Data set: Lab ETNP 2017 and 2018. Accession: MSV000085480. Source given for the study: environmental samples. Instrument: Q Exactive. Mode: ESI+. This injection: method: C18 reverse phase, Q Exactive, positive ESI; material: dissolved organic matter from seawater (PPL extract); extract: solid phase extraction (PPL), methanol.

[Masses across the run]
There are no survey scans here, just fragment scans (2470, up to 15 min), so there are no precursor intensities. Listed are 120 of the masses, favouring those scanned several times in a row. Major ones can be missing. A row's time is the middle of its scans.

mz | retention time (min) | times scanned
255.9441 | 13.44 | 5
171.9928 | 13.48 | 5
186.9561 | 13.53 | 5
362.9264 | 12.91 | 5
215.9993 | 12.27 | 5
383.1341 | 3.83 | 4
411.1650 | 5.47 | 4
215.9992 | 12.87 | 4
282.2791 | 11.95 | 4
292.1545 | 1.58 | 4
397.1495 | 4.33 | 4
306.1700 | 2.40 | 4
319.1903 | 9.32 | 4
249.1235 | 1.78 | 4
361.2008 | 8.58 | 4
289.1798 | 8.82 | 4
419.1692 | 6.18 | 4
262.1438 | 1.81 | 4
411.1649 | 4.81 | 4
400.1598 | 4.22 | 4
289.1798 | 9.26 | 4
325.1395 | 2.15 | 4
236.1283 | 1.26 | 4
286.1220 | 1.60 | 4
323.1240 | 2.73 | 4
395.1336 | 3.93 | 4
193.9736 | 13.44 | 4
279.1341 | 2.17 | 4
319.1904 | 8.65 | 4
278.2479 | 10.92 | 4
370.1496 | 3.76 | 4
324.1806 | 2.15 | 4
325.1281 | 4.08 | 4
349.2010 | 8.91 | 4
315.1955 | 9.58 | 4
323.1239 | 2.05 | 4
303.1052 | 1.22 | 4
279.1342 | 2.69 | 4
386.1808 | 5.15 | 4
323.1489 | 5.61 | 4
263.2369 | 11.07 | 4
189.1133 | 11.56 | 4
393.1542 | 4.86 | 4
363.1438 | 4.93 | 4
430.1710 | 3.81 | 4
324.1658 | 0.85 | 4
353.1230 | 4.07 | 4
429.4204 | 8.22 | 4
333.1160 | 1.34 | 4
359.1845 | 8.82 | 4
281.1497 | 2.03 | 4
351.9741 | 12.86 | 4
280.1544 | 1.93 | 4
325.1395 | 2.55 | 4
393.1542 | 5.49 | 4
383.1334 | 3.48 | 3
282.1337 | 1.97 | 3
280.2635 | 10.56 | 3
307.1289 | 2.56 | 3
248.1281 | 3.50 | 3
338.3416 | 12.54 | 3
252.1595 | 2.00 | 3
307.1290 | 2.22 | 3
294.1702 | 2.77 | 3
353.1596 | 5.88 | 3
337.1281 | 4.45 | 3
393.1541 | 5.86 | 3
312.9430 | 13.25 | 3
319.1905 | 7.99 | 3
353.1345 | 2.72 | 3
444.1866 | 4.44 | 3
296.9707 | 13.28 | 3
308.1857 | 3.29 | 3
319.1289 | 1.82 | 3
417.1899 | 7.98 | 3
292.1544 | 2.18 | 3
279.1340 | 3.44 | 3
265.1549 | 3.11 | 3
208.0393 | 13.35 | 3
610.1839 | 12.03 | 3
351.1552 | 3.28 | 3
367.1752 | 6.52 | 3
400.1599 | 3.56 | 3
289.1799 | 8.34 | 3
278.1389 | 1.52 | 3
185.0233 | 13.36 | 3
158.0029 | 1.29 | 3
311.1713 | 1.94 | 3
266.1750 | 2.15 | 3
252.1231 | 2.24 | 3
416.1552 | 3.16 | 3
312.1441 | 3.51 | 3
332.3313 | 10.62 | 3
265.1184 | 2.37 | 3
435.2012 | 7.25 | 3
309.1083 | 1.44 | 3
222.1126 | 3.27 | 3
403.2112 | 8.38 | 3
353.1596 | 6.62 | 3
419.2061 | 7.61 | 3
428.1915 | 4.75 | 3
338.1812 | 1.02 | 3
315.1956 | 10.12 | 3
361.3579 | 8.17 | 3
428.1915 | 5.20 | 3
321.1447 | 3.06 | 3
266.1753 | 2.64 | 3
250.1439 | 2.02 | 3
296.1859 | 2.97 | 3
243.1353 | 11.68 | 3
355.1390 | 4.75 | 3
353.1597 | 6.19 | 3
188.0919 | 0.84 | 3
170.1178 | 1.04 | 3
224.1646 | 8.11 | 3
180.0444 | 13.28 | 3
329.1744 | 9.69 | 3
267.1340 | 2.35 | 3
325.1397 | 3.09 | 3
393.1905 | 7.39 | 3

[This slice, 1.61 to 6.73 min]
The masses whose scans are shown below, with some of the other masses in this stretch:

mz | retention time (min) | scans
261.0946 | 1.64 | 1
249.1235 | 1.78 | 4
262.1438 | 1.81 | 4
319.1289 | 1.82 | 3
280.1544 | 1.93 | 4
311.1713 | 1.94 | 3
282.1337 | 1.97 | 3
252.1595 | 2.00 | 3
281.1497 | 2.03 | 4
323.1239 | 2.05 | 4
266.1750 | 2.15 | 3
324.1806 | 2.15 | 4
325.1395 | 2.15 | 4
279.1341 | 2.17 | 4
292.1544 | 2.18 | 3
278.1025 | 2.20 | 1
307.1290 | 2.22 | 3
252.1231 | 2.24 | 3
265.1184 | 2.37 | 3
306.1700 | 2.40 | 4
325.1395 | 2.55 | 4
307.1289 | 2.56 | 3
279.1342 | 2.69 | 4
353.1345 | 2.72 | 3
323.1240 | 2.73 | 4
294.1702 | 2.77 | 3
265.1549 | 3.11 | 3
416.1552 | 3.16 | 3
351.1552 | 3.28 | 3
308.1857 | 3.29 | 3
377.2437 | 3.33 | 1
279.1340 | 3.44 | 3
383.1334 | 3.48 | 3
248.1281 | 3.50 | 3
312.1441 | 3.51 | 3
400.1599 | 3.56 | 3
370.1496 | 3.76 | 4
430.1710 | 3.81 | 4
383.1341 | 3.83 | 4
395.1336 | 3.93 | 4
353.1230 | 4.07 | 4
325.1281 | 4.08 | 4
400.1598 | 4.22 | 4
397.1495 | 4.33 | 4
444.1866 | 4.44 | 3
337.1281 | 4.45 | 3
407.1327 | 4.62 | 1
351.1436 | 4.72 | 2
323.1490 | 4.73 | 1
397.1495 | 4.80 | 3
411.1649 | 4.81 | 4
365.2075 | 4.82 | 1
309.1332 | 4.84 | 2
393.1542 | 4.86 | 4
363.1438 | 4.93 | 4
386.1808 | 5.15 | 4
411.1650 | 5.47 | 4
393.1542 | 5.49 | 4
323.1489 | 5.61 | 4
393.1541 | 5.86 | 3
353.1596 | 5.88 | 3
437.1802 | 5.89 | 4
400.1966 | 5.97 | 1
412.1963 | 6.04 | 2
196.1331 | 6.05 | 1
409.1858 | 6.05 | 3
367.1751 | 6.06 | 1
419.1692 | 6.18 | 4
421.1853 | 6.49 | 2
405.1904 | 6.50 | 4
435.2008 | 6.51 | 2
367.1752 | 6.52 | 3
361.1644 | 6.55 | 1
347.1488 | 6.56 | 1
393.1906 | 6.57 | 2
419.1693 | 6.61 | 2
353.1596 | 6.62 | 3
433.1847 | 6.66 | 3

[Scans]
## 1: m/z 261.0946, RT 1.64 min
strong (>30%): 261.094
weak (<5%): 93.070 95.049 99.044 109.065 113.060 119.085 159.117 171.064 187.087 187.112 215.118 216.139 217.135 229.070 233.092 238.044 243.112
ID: Fragments with one fitting formula: 159.117 C12H15+, 119.085 C9H11+, 109.065 C7H9O+, 99.044 C5H7O2+, 95.049 C6H7O+, 93.070 C7H9+.

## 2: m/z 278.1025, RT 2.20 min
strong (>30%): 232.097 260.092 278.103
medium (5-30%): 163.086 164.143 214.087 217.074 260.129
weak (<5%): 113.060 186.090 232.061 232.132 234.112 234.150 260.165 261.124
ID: Ion C14H16NO5+, likely [M+H]+ of C14H15NO5; structure open.
Fragment ions: 113.060 C6H9O2+ | 186.090 C12H12NO+ (C2H4O4 lost) | 214.087 C13H12NO2+ (CH2O2 + H2O lost) | 217.074 C12H11NO3+• | 232.061 C12H10NO4+ (C2H6O lost) | 232.097 C13H14NO3+ (CH2O2 lost) | 234.112 C13H16NO3+ (CO2 lost) | 260.092 C14H14NO4+ (H2O lost) | 278.103 C14H16NO5+ (precursor)

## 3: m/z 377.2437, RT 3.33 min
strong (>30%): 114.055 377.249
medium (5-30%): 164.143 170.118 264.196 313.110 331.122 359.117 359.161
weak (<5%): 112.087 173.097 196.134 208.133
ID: Ranked ion formulas (unconfirmed): C21H33N2O4+ 0.90. Top candidate: [M+H]+ of C21H32N2O4. If C21H33N2O4+: fragment formulas: 264.196 C16H26NO2+, 208.133 C12H18NO2+, 196.134 C11H18NO2+, 173.097 C12H13O+, 170.118 C9H16NO2+, 164.143 C11H18N+, 114.055 C5H8NO2+.

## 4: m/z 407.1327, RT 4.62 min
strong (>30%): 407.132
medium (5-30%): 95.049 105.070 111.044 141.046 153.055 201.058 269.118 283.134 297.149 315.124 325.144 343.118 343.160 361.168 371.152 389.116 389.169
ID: Probably not a sample metabolite as such: calcium adduct ion, CaC18H27N2O4S+.

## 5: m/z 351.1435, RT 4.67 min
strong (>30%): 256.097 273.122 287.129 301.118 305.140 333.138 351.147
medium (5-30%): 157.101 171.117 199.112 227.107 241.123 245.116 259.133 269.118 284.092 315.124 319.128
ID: Precursor loses 2 H2O to 315.124, CH2O2 + H2O to 287.129. Fragments with one fitting formula: 171.117 C13H15+, 157.101 C12H13+.

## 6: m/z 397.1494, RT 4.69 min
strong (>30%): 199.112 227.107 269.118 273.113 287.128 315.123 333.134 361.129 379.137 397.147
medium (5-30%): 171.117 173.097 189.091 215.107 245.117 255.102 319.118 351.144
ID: Ion C19H25O9+, likely [M+H]+ of C19H24O9; structure open.
Fragment ions: 171.117 C13H15+ | 173.097 C12H13O+ | 189.091 C12H13O2+ | 199.112 C14H15O+ | 215.107 C14H15O2+ | 227.107 C15H15O2+ | 245.117 C15H17O3+ | 255.102 C16H15O3+ | 269.118 C17H17O3+ | 273.113 C16H17O4+ | 287.128 C17H19O4+ | 315.123 C18H19O5+ | 319.118 C17H19O6+ (C2H6O3 lost) | 333.134 C18H21O6+ (CH2O2 + H2O lost) | 351.144 C18H23O7+ (CH2O2 lost) | 361.129 C19H21O7+ (2 H2O lost) | 397.147 C19H25O9+ (precursor)

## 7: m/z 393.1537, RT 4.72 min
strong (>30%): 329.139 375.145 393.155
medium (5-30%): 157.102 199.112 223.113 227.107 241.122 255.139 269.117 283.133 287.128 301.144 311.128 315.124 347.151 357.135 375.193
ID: Ion C20H25O8+, likely [M+H]+ of C20H24O8; structure open.
Fragment ions: 157.102 C12H13+ | 199.112 C14H15O+ | 223.113 C16H15O+ | 227.107 C15H15O2+ | 241.122 C16H17O2+ | 255.139 C17H19O2+ | 269.117 C17H17O3+ | 283.133 C18H19O3+ | 287.128 C17H19O4+ | 301.144 C18H21O4+ (C2H4O4 lost) | 311.128 C19H19O4+ | 329.139 C19H21O5+ (CH2O2 + H2O lost) | 375.145 C20H23O7+ (H2O lost) | 393.155 C20H25O8+ (precursor)

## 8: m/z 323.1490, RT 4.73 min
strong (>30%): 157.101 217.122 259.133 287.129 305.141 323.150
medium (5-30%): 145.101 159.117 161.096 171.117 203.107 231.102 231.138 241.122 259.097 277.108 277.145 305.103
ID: Ion C17H23O6+, likely [M+H]+ of C17H22O6; structure open.
Fragment ions: 157.101 C12H13+ | 159.117 C12H15+ | 161.096 C11H13O+ | 171.117 C13H15+ | 203.107 C13H15O2+ | 217.122 C14H17O2+ | 231.102 C14H15O3+ (C3H8O3 lost) | 231.138 C15H19O2+ (C2H4O4 lost) | 241.122 C16H17O2+ | 259.097 C15H15O4+ | 259.133 C16H19O3+ (CH2O2 + H2O lost) | 277.108 C15H17O5+ (C2H6O lost) | 277.145 C16H21O4+ (CH2O2 lost) | 287.129 C17H19O4+ (2 H2O lost) | 323.150 C17H23O6+ (precursor)

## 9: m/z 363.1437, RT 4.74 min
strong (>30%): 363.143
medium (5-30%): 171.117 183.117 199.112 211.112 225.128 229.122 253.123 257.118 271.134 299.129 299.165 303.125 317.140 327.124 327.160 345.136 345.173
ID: Ion C19H23O7+, likely [M+H]+ of C19H22O7; structure open.
Fragment ions: 171.117 C13H15+ | 183.117 C14H15+ | 199.112 C14H15O+ | 211.112 C15H15O+ | 225.128 C16H17O+ | 229.122 C15H17O2+ | 253.123 C17H17O2+ | 257.118 C16H17O3+ | 271.134 C17H19O3+ (C2H4O4 lost) | 299.129 C18H19O4+ (CH2O2 + H2O lost) | 363.143 C19H23O7+ (precursor)

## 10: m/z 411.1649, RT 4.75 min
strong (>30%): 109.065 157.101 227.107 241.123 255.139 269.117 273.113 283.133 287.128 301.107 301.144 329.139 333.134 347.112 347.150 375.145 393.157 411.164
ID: [M+H]+ of C20H26O9; a weak lead is Bruceine D, CC1=CC(=O)C(O)C2(C)C1CC1OC(=O)C(O)C3(O)C4(C)OCC13C2C(O)C4O or something close to it.
Fragment ions: 109.065 C7H9O+ | 157.101 C12H13+ | 227.107 C15H15O2+ | 241.123 C16H17O2+ | 255.139 C17H19O2+ | 269.117 C17H17O3+ | 273.113 C16H17O4+ | 283.133 C18H19O3+ | 287.128 C17H19O4+ | 301.107 C17H17O5+ | 301.144 C18H21O4+ | 329.139 C19H21O5+ | 333.134 C18H21O6+ (C2H6O3 lost) | 347.112 C18H19O7+ | 347.150 C19H23O6+ (CH2O2 + H2O lost) | 375.145 C20H23O7+ (2 H2O lost) | 411.164 C20H27O9+ (precursor)

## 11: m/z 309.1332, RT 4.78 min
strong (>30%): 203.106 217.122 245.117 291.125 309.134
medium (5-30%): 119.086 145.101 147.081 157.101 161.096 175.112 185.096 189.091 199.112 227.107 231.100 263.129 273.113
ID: Ion C16H21O6+, likely [M+H]+ of C16H20O6; structure open.
Fragment ions: 119.086 C9H11+ | 147.081 C10H11O+ | 157.101 C12H13+ | 161.096 C11H13O+ | 175.112 C12H15O+ | 185.096 C13H13O+ | 189.091 C12H13O2+ | 199.112 C14H15O+ | 203.106 C13H15O2+ | 217.122 C14H17O2+ (C2H4O4 lost) | 227.107 C15H15O2+ | 245.117 C15H17O3+ (CH2O2 + H2O lost) | 263.129 C15H19O4+ (CH2O2 lost) | 273.113 C16H17O4+ (2 H2O lost) | 309.134 C16H21O6+ (precursor)

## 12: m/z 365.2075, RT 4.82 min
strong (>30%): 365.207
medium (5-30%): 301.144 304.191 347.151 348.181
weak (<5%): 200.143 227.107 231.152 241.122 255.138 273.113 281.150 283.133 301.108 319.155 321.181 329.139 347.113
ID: Composition C19H29N2O5+; not identified further. A better scan would help confirm this.
Fragment ions: 200.143 C14H18N+ | 241.122 C16H17O2+ | 255.138 C17H19O2+ | 281.150 C14H21N2O4+ (C5H8O lost) | 283.133 C18H19O3+ | 301.144 C18H21O4+ | 304.191 C18H26NO3+ (CH3NO2 lost) | 321.181 C17H25N2O4+ (C2H4O lost) | 348.181 C19H26NO5+ (NH3 lost) | 365.207 C19H29N2O5+ (precursor)

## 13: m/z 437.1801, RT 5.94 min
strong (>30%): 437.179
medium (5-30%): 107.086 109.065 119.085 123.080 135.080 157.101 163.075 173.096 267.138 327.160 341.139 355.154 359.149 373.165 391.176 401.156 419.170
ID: Ion C22H29O9+, likely [M+H]+ of C22H28O9; structure open.
Fragment ions: 107.086 C8H11+ | 109.065 C7H9O+ | 119.085 C9H11+ | 123.080 C8H11O+ | 135.080 C9H11O+ | 157.101 C12H13+ | 163.075 C10H11O2+ | 173.096 C12H13O+ | 267.138 C18H19O2+ | 327.160 C20H23O4+ | 341.139 C20H21O5+ | 355.154 C21H23O5+ | 359.149 C20H23O6+ (C2H6O3 lost) | 373.165 C21H25O6+ (CH2O2 + H2O lost) | 391.176 C21H27O7+ (CH2O2 lost) | 419.170 C22H27O8+ (H2O lost) | 437.179 C22H29O9+ (precursor)
Candidates for C22H28O9 [M+H]+, with the chance of each: holocanthone, CC(=O)OC1C(=O)OC2CC3C(C)=CC(=O)C(O)C3(C)C3C4(O)OCC23C1C(C)C4O (0.10) | none of these (0.90)

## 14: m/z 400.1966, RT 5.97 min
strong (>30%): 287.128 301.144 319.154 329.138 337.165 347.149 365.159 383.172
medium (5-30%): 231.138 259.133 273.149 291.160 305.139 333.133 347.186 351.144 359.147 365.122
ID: Ion C19H30NO8+, likely [M+NH4]+ of C19H26O8; structure open.
Fragment ions: 231.138 C15H19O2+ | 259.133 C16H19O3+ | 273.149 C17H21O3+ | 287.128 C17H19O4+ | 291.160 C17H23O4+ | 301.144 C18H21O4+ | 305.139 C17H21O5+ | 319.154 C18H23O5+ | 329.138 C19H21O5+ | 333.133 C18H21O6+ | 337.165 C18H25O6+ (CH5NO2 lost) | 347.149 C19H23O6+ (2 H2O + NH3 lost) | 351.144 C18H23O7+ | 365.159 C19H25O7+ (H2O + NH3 lost)

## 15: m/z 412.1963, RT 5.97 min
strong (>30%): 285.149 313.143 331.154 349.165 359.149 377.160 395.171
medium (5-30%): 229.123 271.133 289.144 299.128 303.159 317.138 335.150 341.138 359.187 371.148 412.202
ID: Ion C20H30NO8+, likely [M+NH4]+ of C20H26O8; structure open.
Fragment ions: 229.123 C15H17O2+ | 271.133 C17H19O3+ | 285.149 C18H21O3+ | 289.144 C17H21O4+ | 299.128 C18H19O4+ | 303.159 C18H23O4+ | 313.143 C19H21O4+ | 317.138 C18H21O5+ | 331.154 C19H23O5+ | 335.150 C18H23O6+ (C2H7NO2 lost) | 341.138 C20H21O5+ | 349.165 C19H25O6+ (CH5NO2 lost) | 359.149 C20H23O6+ (2 H2O + NH3 lost) | 377.160 C20H25O7+ (H2O + NH3 lost) | 395.171 C20H27O8+ (NH3 lost)

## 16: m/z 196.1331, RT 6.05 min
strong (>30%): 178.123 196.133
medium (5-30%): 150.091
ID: Composition C11H18NO2+; not identified further.
Fragment ions: 150.091 C9H12NO+ (C2H6O lost) | 178.123 C11H16NO+ (H2O lost) | 196.133 C11H18NO2+ (precursor)

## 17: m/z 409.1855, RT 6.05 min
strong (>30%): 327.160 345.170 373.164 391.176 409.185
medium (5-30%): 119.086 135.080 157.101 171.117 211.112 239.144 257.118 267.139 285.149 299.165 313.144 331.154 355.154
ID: Ion C21H29O8+, likely [M+H]+ of C21H28O8; structure open.
Fragment ions: 119.086 C9H11+ | 135.080 C9H11O+ | 157.101 C12H13+ | 171.117 C13H15+ | 211.112 C15H15O+ | 239.144 C17H19O+ | 257.118 C16H17O3+ | 267.139 C18H19O2+ | 285.149 C18H21O3+ | 299.165 C19H23O3+ | 313.144 C19H21O4+ | 327.160 C20H23O4+ | 331.154 C19H23O5+ (C2H6O3 lost) | 345.170 C20H25O5+ (CH2O2 + H2O lost) | 355.154 C21H23O5+ (3 H2O lost) | 373.164 C21H25O6+ (2 H2O lost) | 391.176 C21H27O7+ (H2O lost) | 409.185 C21H29O8+ (precursor)

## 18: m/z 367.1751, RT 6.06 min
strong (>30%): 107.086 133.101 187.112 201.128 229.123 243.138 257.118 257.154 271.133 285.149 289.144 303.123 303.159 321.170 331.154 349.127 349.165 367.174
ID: Ion C19H27O7+, likely [M+H]+ of C19H26O7; structure open.
Fragment ions: 107.086 C8H11+ | 133.101 C10H13+ | 187.112 C13H15O+ | 201.128 C14H17O+ | 229.123 C15H17O2+ | 243.138 C16H19O2+ | 257.118 C16H17O3+ | 257.154 C17H21O2+ | 271.133 C17H19O3+ | 285.149 C18H21O3+ | 289.144 C17H21O4+ (C2H6O3 lost) | 303.123 C17H19O5+ | 303.159 C18H23O4+ (CH2O2 + H2O lost) | 321.170 C18H25O5+ (CH2O2 lost) | 331.154 C19H23O5+ (2 H2O lost) | 349.165 C19H25O6+ (H2O lost) | 367.174 C19H27O7+ (precursor)

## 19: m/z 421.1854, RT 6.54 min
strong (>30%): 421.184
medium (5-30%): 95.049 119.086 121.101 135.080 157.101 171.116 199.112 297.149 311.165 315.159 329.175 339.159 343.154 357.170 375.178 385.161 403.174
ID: Ion C22H29O8+, likely [M+H]+ of C22H28O8; structure open.
Fragment ions: 95.049 C6H7O+ | 119.086 C9H11+ | 121.101 C9H13+ | 135.080 C9H11O+ | 157.101 C12H13+ | 171.116 C13H15+ | 199.112 C14H15O+ | 297.149 C19H21O3+ | 311.165 C20H23O3+ | 315.159 C19H23O4+ | 329.175 C20H25O4+ (C2H4O4 lost) | 339.159 C21H23O4+ | 343.154 C20H23O5+ (C2H6O3 lost) | 357.170 C21H25O5+ (CH2O2 + H2O lost) | 421.184 C22H29O8+ (precursor)

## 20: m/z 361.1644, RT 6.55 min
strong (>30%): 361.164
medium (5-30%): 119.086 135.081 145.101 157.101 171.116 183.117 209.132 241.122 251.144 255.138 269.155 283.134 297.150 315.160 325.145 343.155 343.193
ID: Ion C20H25O6+, likely [M+H]+ of C20H24O6; structure open.
Fragment ions: 119.086 C9H11+ | 135.081 C9H11O+ | 157.101 C12H13+ | 171.116 C13H15+ | 183.117 C14H15+ | 209.132 C16H17+ | 241.122 C16H17O2+ | 251.144 C18H19O+ | 255.138 C17H19O2+ | 269.155 C18H21O2+ (C2H4O4 lost) | 315.160 C19H23O4+ (CH2O2 lost) | 361.164 C20H25O6+ (precursor)

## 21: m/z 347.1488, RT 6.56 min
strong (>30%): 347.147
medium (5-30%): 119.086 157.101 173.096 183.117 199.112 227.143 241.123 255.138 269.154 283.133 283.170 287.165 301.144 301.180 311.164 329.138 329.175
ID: Ion C19H23O6+, likely [M+H]+ of C19H22O6; structure open.
Fragment ions: 119.086 C9H11+ | 157.101 C12H13+ | 173.096 C12H13O+ | 183.117 C14H15+ | 199.112 C14H15O+ | 227.143 C16H19O+ | 241.123 C16H17O2+ | 255.138 C17H19O2+ (C2H4O4 lost) | 269.154 C18H21O2+ (CH2O4 lost) | 283.133 C18H19O3+ (CH2O2 + H2O lost) | 301.144 C18H21O4+ (CH2O2 lost) | 329.138 C19H21O5+ (H2O lost) | 347.147 C19H23O6+ (precursor)

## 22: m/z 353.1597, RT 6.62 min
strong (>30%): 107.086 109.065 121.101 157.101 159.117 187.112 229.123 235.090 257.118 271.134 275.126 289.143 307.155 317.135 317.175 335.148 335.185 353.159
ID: Best ion formula, uncertain: C18H25O7+.
Fragment ions: 107.086 C8H11+ | 109.065 C7H9O+ | 121.101 C9H13+ | 157.101 C12H13+ | 159.117 C12H15+ | 187.112 C13H15O+ | 229.123 C15H17O2+ | 257.118 C16H17O3+ | 289.143 C17H21O4+ (CH2O2 + H2O lost) | 307.155 C17H23O5+ (CH2O2 lost) | 353.159 C18H25O7+ (precursor)

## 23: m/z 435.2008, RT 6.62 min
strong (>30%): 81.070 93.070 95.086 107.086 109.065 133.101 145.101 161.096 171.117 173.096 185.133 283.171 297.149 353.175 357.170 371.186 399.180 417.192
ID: Ion C23H31O8+, likely [M+H]+ of C23H30O8; structure open.
Fragment ions: 81.070 C6H9+ | 93.070 C7H9+ | 95.086 C7H11+ | 107.086 C8H11+ | 109.065 C7H9O+ | 133.101 C10H13+ | 161.096 C11H13O+ | 171.117 C13H15+ | 173.096 C12H13O+ | 185.133 C14H17+ | 297.149 C19H21O3+ | 353.175 C22H25O4+ | 357.170 C21H25O5+ (C2H6O3 lost) | 371.186 C22H27O5+ (CH2O2 + H2O lost) | 399.180 C23H27O6+ (2 H2O lost)

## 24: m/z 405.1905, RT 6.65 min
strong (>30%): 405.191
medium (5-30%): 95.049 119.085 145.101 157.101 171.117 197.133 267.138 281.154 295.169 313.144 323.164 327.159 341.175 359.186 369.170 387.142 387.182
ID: Ion C22H29O7+, likely [M+H]+ of C22H28O7; structure open.
Fragment ions: 95.049 C6H7O+ | 119.085 C9H11+ | 157.101 C12H13+ | 171.117 C13H15+ | 197.133 C15H17+ | 267.138 C18H19O2+ | 281.154 C19H21O2+ | 295.169 C20H23O2+ | 313.144 C19H21O4+ (C3H8O3 lost) | 323.164 C21H23O3+ | 327.159 C20H23O4+ (C2H6O3 lost) | 341.175 C21H25O4+ (CH2O2 + H2O lost) | 359.186 C21H27O5+ (CH2O2 lost) | 369.170 C22H25O5+ (2 H2O lost) | 405.191 C22H29O7+ (precursor)

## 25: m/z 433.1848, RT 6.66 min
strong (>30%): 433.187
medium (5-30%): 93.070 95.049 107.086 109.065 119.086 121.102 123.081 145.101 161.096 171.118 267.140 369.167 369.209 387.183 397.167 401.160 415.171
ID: Ion C23H29O8+, likely [M+H]+ of C23H28O8; structure open. A better scan would help confirm this.
Fragment ions: 93.070 C7H9+ | 95.049 C6H7O+ | 107.086 C8H11+ | 109.065 C7H9O+ | 119.086 C9H11+ | 121.102 C9H13+ | 123.081 C8H11O+ | 161.096 C11H13O+ | 171.118 C13H15+ | 401.160 C22H25O7+ (CH4O lost) | 433.187 C23H29O8+ (precursor)
Candidates for C23H28O8 [M+H]+, with the chance of each: CC1(C)OC(=O)C=CC2(C)C1CC(=O)C1(C)C2CCC2(C)C(C(=O)O)OC(=O)C3OC321 (0.16) | none of these (0.84)

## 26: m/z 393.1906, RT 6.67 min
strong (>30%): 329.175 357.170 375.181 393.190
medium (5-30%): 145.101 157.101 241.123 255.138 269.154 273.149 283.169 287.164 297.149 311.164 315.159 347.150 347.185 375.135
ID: Ion C21H29O7+, likely [M+H]+ of C21H28O7; structure open. Likely class: Prenol lipids.
Fragment ions: 157.101 C12H13+ | 241.123 C16H17O2+ | 255.138 C17H19O2+ | 269.154 C18H21O2+ | 273.149 C17H21O3+ | 283.169 C19H23O2+ | 287.164 C18H23O3+ | 297.149 C19H21O3+ | 311.164 C20H23O3+ | 315.159 C19H23O4+ (C2H6O3 lost) | 329.175 C20H25O4+ (CH2O2 + H2O lost) | 347.185 C20H27O5+ (CH2O2 lost) | 357.170 C21H25O5+ (2 H2O lost) | 375.181 C21H27O6+ (H2O lost) | 393.190 C21H29O7+ (precursor)

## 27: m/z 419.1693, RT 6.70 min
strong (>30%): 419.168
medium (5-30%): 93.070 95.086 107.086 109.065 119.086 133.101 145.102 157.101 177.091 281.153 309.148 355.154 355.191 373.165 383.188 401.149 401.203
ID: Composition C22H27O8+; not identified further. A better scan would help confirm this.
Fragment ions: 93.070 C7H9+ | 95.086 C7H11+ | 107.086 C8H11+ | 109.065 C7H9O+ | 119.086 C9H11+ | 133.101 C10H13+ | 157.101 C12H13+ | 177.091 C11H13O2+ | 281.153 C19H21O2+ | 309.148 C20H21O3+ | 355.154 C21H23O5+ (CH2O2 + H2O lost) | 373.165 C21H25O6+ (CH2O2 lost) | 419.168 C22H27O8+ (precursor)

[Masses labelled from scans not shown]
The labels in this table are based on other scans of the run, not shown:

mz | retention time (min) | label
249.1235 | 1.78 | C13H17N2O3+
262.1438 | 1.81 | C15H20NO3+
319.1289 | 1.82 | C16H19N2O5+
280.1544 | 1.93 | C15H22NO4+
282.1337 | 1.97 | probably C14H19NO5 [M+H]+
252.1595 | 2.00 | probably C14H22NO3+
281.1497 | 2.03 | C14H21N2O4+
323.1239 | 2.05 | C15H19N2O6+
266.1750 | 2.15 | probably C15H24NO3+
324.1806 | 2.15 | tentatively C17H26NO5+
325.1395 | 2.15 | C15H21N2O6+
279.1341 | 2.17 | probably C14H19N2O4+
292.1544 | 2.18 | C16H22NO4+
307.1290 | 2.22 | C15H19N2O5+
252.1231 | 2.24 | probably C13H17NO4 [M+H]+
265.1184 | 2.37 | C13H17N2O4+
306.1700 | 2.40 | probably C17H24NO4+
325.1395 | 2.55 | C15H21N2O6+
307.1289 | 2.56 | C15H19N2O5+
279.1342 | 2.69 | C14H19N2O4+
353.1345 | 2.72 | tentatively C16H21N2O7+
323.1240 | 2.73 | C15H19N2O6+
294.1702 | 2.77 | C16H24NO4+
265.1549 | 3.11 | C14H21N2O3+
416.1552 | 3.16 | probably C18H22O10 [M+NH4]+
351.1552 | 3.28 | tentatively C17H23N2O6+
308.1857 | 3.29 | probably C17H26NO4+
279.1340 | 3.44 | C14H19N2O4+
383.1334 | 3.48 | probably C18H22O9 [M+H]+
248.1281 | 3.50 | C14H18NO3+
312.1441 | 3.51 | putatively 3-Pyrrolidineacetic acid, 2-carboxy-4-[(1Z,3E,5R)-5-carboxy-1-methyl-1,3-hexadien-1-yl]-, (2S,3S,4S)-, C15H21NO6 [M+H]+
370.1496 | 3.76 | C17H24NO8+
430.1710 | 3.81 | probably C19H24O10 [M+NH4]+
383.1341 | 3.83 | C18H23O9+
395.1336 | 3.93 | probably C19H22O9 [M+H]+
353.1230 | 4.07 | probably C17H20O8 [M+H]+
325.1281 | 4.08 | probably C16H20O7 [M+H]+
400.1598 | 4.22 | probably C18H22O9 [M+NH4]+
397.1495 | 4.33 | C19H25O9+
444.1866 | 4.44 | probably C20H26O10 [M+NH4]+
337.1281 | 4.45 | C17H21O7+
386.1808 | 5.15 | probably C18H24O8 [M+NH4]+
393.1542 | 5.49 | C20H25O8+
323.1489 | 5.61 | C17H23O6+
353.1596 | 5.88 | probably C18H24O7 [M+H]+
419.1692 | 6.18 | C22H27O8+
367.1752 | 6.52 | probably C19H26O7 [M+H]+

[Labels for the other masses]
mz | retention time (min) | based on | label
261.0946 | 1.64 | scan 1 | no label
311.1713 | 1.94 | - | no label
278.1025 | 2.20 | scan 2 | probably C14H15NO5 [M+H]+
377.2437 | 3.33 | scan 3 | no label
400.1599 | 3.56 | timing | probably [M+NH4]+ of the molecule that gives 383.1334 (C18H22O9)
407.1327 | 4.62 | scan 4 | probably a calcium adduct ion
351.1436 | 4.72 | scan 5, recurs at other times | no label (perhaps background, or a peak's tail)
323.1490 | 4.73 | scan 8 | probably C17H22O6 [M+H]+
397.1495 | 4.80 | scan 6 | probably C19H24O9 [M+H]+
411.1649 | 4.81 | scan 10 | tentatively Bruceine D or an isomer, C20H26O9 [M+H]+
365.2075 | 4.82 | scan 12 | probably C19H29N2O5+
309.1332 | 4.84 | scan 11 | probably C16H20O6 [M+H]+
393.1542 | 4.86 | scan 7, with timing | probably [M+H-H2O]+ of the molecule that gives 411.1649 (tentatively Bruceine D or an isomer)
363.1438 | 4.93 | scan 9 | probably C19H22O7 [M+H]+
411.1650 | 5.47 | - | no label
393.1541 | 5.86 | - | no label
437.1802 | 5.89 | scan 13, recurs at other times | probably C22H28O9 [M+H]+ (perhaps background, or a peak's tail)
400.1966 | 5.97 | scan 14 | probably C19H26O8 [M+NH4]+
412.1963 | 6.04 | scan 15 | probably C20H26O8 [M+NH4]+
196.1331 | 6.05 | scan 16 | C11H18NO2+
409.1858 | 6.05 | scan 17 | probably C21H28O8 [M+H]+
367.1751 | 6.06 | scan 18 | probably C19H26O7 [M+H]+
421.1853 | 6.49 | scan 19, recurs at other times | probably C22H28O8 [M+H]+ (perhaps background, or a peak's tail)
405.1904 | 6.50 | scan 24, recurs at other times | probably C22H28O7 [M+H]+ (perhaps background, or a peak's tail)
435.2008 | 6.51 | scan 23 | probably C23H30O8 [M+H]+
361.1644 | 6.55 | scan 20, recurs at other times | probably C20H24O6 [M+H]+ (perhaps background, or a peak's tail)
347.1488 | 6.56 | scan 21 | probably C19H22O6 [M+H]+
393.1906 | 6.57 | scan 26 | probably C21H28O7 [M+H]+
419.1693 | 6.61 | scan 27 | probably C22H27O8+
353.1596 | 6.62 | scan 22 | tentatively C18H25O7+
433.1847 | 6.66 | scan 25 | probably C23H28O8 [M+H]+

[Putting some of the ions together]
- At 3.48 min, 2 masses probably come from one molecule, C18H22O9: 383.1334 [M+H]+ and 400.1599 [M+NH4]+.
- At 4.81 min, 2 masses probably come from one molecule, tentatively Bruceine D or an isomer (C20H26O9): 411.1649 [M+H]+ and 393.1542 [M+H-H2O]+.